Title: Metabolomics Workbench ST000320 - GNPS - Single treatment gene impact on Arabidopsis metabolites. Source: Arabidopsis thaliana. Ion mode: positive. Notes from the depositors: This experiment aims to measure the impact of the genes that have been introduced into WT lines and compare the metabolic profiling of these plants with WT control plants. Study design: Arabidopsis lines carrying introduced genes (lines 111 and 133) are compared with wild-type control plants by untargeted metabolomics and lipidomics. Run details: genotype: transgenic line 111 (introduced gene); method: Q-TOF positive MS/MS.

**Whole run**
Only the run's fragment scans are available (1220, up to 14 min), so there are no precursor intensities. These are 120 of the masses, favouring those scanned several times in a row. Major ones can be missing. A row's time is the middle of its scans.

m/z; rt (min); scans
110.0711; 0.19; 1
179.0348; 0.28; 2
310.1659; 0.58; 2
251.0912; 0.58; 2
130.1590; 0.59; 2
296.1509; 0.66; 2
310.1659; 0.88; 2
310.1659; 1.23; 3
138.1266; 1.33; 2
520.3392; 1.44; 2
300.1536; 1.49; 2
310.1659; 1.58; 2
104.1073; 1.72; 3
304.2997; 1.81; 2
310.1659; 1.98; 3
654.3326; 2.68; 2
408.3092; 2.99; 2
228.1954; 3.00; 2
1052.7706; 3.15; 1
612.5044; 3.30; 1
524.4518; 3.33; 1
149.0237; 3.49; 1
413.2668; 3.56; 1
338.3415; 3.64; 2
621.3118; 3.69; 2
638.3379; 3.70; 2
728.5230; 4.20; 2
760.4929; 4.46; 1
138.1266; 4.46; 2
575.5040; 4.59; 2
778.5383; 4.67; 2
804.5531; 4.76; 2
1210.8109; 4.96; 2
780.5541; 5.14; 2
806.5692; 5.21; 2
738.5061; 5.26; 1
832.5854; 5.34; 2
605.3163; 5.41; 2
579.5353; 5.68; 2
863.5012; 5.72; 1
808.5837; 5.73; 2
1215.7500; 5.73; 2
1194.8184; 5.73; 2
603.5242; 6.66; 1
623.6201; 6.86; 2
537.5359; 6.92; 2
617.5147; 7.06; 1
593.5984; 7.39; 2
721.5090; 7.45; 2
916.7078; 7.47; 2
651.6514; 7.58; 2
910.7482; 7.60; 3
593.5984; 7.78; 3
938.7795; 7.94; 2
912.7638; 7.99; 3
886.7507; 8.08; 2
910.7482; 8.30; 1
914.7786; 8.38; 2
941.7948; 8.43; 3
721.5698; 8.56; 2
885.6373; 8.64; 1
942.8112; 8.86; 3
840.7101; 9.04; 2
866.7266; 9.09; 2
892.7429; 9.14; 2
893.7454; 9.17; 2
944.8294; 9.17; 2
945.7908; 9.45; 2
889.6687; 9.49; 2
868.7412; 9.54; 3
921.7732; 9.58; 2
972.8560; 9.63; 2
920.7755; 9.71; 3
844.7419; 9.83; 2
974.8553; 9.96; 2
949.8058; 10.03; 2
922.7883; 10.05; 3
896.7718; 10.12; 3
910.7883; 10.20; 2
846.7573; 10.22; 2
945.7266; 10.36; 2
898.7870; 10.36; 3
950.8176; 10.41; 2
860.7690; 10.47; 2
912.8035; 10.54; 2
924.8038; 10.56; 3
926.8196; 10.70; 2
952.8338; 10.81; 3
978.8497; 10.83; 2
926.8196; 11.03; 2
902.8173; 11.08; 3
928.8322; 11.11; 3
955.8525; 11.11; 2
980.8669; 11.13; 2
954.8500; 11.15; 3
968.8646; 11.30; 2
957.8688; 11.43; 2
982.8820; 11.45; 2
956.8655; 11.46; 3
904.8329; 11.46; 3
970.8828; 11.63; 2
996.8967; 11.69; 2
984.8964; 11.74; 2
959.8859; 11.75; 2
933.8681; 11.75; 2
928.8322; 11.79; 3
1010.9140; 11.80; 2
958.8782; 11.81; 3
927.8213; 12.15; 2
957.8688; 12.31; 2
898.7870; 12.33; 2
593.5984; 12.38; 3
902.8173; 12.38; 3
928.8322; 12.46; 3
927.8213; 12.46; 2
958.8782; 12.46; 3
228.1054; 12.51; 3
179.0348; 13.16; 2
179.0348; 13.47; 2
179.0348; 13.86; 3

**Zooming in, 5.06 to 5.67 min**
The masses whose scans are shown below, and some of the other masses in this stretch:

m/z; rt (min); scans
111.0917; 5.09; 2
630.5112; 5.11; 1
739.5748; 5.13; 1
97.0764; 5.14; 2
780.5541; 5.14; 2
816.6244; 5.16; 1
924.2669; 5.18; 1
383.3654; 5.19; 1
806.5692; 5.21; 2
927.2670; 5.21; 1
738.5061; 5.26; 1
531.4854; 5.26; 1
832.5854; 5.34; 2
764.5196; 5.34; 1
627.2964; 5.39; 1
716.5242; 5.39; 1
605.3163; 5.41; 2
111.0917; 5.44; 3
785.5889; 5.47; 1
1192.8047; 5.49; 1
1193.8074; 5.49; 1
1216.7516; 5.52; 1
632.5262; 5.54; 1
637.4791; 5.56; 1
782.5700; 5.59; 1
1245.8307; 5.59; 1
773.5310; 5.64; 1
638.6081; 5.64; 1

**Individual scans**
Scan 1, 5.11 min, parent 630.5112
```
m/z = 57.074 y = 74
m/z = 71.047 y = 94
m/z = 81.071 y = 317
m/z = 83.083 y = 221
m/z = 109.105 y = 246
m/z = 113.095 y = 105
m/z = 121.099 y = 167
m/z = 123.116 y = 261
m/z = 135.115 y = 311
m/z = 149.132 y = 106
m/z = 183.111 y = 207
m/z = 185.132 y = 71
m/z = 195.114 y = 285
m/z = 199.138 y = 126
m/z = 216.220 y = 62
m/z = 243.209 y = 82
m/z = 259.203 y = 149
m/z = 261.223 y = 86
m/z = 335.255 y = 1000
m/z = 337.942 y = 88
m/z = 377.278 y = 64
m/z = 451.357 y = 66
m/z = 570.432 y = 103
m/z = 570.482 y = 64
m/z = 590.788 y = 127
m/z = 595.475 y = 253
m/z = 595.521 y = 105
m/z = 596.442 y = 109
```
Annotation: DG 18:3_18:3, C39H64O5, [M+NH4]+; diacylglycerol by its class-specific fragments.

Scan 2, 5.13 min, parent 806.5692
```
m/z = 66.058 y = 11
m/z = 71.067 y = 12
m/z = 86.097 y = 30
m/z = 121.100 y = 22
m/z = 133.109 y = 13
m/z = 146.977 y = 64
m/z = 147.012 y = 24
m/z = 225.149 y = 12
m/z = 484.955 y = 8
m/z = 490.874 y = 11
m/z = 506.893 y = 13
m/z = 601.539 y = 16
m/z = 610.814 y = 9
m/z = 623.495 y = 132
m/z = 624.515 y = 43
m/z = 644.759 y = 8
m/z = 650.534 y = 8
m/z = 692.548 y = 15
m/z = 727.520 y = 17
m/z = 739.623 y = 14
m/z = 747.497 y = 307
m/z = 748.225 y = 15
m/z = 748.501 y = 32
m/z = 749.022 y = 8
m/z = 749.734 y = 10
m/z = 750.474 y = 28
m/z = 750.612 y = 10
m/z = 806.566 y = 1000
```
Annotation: Likely the lipid PC 36:3 (C44H82NO8P, [M+Na]+). Confidence 0.75.

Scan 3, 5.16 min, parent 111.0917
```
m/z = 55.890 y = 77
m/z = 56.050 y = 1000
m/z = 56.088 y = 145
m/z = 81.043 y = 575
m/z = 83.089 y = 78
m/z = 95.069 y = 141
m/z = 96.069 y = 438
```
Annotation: Ion formula C6H11N2+; adduct and structure open. Confidence 1.00.

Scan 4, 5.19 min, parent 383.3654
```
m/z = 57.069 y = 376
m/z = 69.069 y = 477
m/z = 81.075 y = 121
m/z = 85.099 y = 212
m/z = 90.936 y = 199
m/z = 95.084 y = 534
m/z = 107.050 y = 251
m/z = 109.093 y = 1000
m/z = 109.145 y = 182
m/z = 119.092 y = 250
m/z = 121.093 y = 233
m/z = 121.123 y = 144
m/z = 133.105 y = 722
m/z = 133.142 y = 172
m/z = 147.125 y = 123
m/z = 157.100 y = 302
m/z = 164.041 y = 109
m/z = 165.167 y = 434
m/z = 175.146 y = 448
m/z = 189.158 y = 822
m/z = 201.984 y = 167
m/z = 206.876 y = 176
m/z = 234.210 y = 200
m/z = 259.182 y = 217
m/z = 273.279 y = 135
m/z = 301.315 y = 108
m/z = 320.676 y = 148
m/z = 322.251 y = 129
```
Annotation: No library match. No confident formula. Fragments with one fitting formula: 107.050 C7H7O+, 69.069 C5H9+, 57.069 C4H9+.

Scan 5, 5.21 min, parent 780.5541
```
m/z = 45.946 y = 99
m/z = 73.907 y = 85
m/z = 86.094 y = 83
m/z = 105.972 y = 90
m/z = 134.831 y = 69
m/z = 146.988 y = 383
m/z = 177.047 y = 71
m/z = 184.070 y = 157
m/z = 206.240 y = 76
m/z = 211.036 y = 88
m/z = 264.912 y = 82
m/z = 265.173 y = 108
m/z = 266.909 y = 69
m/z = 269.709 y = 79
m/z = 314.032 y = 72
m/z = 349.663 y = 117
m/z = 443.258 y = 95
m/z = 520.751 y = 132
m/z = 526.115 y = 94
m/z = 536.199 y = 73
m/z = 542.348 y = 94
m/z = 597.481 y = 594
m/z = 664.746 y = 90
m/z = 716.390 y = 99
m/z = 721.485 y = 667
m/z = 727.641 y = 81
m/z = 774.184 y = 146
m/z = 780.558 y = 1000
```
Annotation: Peaks explained: 721.485 C41H70O8P+, 443.258 C23H40O6P+, 211.036 C6H12O6P+. A weak lead: PC 36:5, C44H79NO8P, [M]+. Confidence 0.68.

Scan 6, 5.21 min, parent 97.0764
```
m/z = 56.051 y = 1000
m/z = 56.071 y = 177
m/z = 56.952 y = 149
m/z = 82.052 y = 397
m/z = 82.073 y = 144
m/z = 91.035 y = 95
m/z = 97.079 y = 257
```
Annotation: Ion formula C5H9N2+; adduct and structure open. A better scan would help confirm this. Some main peaks are unassigned, so the spectrum may be mixed.

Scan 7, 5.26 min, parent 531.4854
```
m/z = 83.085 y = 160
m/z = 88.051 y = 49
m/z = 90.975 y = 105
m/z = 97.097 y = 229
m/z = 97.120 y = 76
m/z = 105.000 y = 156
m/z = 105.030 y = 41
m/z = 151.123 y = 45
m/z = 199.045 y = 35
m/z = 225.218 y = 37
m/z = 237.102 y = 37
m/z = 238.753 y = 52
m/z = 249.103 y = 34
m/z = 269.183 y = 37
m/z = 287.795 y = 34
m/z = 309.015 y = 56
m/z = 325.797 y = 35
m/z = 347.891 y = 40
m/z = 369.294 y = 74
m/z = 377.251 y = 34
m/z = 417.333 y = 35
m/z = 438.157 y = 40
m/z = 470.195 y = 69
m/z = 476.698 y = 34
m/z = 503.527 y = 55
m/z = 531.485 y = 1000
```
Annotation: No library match. No confident formula. Fragments with one fitting formula: 151.123 C9H15N2+, 83.085 C6H11+.

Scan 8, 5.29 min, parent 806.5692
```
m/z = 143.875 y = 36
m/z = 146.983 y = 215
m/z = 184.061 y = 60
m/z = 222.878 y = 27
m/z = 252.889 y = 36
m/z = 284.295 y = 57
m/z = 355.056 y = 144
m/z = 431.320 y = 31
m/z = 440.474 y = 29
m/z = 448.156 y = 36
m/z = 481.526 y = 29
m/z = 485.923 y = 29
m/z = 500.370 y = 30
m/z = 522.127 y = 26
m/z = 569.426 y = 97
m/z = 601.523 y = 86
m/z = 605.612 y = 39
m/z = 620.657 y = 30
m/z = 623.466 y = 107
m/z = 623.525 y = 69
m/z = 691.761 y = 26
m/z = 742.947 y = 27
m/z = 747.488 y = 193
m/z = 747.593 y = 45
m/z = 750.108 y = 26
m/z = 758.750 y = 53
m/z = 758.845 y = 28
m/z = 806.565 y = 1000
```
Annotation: A weak lead: PC O-36:4;O, C44H82NO8P, [M+Na]+.

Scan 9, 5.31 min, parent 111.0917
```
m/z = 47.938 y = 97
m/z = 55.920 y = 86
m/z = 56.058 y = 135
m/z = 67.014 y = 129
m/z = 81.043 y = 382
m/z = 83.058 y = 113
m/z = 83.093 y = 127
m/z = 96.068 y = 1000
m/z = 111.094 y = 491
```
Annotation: Ion formula C6H11N2+; adduct and structure open. Confidence 0.99.

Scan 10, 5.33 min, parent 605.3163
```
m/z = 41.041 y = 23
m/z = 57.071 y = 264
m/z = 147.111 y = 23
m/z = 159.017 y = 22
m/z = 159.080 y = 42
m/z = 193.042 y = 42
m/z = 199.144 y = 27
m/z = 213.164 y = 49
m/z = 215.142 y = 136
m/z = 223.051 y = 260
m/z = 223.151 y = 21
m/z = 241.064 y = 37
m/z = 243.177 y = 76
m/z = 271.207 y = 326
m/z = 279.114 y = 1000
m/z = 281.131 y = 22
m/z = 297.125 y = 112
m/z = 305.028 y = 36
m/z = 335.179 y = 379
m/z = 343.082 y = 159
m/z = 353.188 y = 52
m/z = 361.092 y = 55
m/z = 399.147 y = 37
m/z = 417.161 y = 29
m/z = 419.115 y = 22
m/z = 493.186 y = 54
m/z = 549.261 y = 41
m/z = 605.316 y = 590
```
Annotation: Assigned ions: 335.179 C19H28O3P+, 279.114 C15H20O3P+, 271.207 C19H27O+, 215.142 C15H19O+. [M+H]+ of C33H50O6P2. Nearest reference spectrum Bis (2,4-di-tert-butylphenyl) pentaerythritol diphosphite, CC(C)(C)c1ccc(OP2OCC3(CO2)COP(Oc2ccc(C(C)(C)C)cc2C(C)(C)C)OC3)c(C(C)(C)C)c1; the fit is partial, so an isomer is as likely.

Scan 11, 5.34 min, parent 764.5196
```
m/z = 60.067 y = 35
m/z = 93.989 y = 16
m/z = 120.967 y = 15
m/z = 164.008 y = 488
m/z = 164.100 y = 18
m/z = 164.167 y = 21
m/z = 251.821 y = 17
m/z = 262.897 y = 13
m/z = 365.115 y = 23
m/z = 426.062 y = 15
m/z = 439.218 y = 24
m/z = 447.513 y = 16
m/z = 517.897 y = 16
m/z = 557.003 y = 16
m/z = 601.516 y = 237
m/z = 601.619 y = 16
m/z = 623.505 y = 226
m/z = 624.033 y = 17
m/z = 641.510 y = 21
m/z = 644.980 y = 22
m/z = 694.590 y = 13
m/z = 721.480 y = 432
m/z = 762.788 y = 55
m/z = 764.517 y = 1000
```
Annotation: Assigned product ions: 721.480 C39H71NaO8P+, 164.008 C2H8NNaO4P+. Likely formula C41H76NO8P ([M+Na]+, ion C41H76NNaO8P+). Confidence 0.95.

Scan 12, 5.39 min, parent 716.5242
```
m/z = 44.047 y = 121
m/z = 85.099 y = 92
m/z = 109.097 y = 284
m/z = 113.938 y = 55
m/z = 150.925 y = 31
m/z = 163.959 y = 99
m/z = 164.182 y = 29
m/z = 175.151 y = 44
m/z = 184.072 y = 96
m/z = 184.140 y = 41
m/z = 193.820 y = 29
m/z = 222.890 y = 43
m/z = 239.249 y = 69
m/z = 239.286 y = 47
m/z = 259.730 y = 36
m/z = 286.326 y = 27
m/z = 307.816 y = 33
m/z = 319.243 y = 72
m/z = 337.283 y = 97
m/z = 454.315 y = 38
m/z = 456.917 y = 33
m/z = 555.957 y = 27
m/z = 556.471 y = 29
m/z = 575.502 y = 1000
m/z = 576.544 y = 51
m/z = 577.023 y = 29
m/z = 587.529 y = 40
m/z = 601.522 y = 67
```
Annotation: Ion formula C39H75NO8P+; adduct and structure open. Confidence 0.99.

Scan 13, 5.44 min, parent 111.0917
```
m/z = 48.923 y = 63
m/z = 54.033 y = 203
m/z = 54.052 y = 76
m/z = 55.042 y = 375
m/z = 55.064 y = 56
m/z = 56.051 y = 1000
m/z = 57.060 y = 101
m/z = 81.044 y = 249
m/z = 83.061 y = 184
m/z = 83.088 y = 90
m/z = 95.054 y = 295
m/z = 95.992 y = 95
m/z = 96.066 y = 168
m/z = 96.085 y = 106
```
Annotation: Ion formula C6H11N2+; adduct and structure open. A better scan would help confirm this. Confidence 0.98.

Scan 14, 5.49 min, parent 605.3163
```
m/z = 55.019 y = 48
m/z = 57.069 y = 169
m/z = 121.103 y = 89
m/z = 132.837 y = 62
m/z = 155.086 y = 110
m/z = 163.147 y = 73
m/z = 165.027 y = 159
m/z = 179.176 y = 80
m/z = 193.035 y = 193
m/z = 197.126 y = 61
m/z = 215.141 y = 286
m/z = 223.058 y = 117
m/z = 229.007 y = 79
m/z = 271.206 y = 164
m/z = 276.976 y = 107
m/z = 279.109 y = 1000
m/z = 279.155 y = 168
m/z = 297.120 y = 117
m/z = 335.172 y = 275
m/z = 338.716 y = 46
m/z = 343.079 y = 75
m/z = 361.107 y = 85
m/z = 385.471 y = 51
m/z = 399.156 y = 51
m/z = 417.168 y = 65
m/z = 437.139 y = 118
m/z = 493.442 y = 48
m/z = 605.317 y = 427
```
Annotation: Tentative composition C33H51O6P2+. A better scan would help confirm this.

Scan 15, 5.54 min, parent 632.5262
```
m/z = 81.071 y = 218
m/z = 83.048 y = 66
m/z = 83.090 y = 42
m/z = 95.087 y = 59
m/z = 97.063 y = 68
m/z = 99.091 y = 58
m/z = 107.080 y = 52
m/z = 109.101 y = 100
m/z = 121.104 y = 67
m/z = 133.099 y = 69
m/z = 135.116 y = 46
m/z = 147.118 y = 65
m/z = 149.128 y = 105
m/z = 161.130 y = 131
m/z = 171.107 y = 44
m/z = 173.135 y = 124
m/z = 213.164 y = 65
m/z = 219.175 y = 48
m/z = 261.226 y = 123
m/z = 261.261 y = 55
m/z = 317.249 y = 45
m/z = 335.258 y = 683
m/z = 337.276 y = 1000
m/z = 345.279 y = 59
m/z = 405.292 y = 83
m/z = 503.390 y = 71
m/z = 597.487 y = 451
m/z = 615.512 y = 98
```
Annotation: Lipid: DG 18:2_18:3 (C39H66O5, [M+NH4]+).

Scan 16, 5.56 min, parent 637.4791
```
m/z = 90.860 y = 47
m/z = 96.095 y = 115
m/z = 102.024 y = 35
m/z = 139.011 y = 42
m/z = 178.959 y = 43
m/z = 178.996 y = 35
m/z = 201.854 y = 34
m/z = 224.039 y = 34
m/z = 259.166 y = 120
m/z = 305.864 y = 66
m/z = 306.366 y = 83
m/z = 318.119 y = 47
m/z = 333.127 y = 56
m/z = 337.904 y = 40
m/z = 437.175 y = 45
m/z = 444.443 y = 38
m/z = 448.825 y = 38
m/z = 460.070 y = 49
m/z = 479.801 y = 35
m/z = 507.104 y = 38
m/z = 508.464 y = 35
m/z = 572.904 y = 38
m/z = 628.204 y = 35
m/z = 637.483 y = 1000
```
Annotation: Elutes with scan 15, and together they fit one molecule, C39H66O5, as [M+NH4]+ there and [M+Na]+ here. The ion is then C39H66NaO5+.

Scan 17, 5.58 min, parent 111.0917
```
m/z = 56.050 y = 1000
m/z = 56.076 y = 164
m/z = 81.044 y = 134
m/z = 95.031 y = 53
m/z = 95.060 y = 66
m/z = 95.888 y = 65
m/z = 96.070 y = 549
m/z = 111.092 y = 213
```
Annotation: Ion formula C6H11N2+; adduct and structure open. A better scan would help confirm this. Confidence 0.98.

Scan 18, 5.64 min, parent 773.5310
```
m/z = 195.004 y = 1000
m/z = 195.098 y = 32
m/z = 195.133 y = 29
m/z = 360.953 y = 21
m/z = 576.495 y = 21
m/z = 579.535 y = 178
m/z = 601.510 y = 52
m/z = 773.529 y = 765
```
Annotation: Tentative composition C40H79NaO10P+.

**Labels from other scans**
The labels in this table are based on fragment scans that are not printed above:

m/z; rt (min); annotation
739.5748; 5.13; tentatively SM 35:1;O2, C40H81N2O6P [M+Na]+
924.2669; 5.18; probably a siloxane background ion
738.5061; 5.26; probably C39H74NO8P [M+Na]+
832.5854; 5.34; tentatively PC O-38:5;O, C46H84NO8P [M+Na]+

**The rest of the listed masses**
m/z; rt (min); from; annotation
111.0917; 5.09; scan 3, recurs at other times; C6H11N2+ (perhaps background, or a peak's tail)
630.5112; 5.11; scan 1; DG 18:3_18:3, C39H64O5 [M+NH4]+
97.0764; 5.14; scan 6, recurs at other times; probably C5H9N2+ (the spectrum may be mixed) (perhaps background, or a peak's tail)
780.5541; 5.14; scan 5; tentatively PC 36:5, C44H79NO8P [M]+
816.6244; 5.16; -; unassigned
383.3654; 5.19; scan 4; unassigned
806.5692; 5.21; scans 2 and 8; likely PC 36:3, C44H82NO8P [M+Na]+
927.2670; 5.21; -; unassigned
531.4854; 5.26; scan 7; unassigned
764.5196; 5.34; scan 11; probably C41H76NO8P [M+Na]+
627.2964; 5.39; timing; probably [M+Na]+ of the molecule that gives 605.3163 (C33H50O6P2), usually a lab contaminant
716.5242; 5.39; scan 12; C39H75NO8P+
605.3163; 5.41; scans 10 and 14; tentatively Bis (2,4-di-tert-butylphenyl) pentaerythritol diphosphite or an isomer, C33H50O6P2 [M+H]+, usually a lab contaminant
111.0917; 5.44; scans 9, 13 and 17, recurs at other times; C6H11N2+ (perhaps background, or a peak's tail)
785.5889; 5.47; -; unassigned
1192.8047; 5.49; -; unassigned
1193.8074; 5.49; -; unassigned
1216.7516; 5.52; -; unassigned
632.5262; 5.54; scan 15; DG 18:2_18:3, C39H66O5 [M+NH4]+
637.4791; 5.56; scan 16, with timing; probably [M+Na]+ of the molecule that gives 632.5262 (DG 18:2_18:3)
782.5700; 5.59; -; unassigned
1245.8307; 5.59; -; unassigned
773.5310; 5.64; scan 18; tentatively C40H79NaO10P+
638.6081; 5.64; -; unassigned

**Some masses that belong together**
- At 5.41 min, 2 masses probably come from one molecule, tentatively Bis (2,4-di-tert-butylphenyl) pentaerythritol diphosphite or an isomer (C33H50O6P2), usually a lab contaminant: 605.3163 [M+H]+ and 627.2964 [M+Na]+.
- At 5.54 min, 2 masses probably come from one molecule, DG 18:2_18:3 (C39H66O5): 632.5262 [M+NH4]+ and 637.4791 [M+Na]+.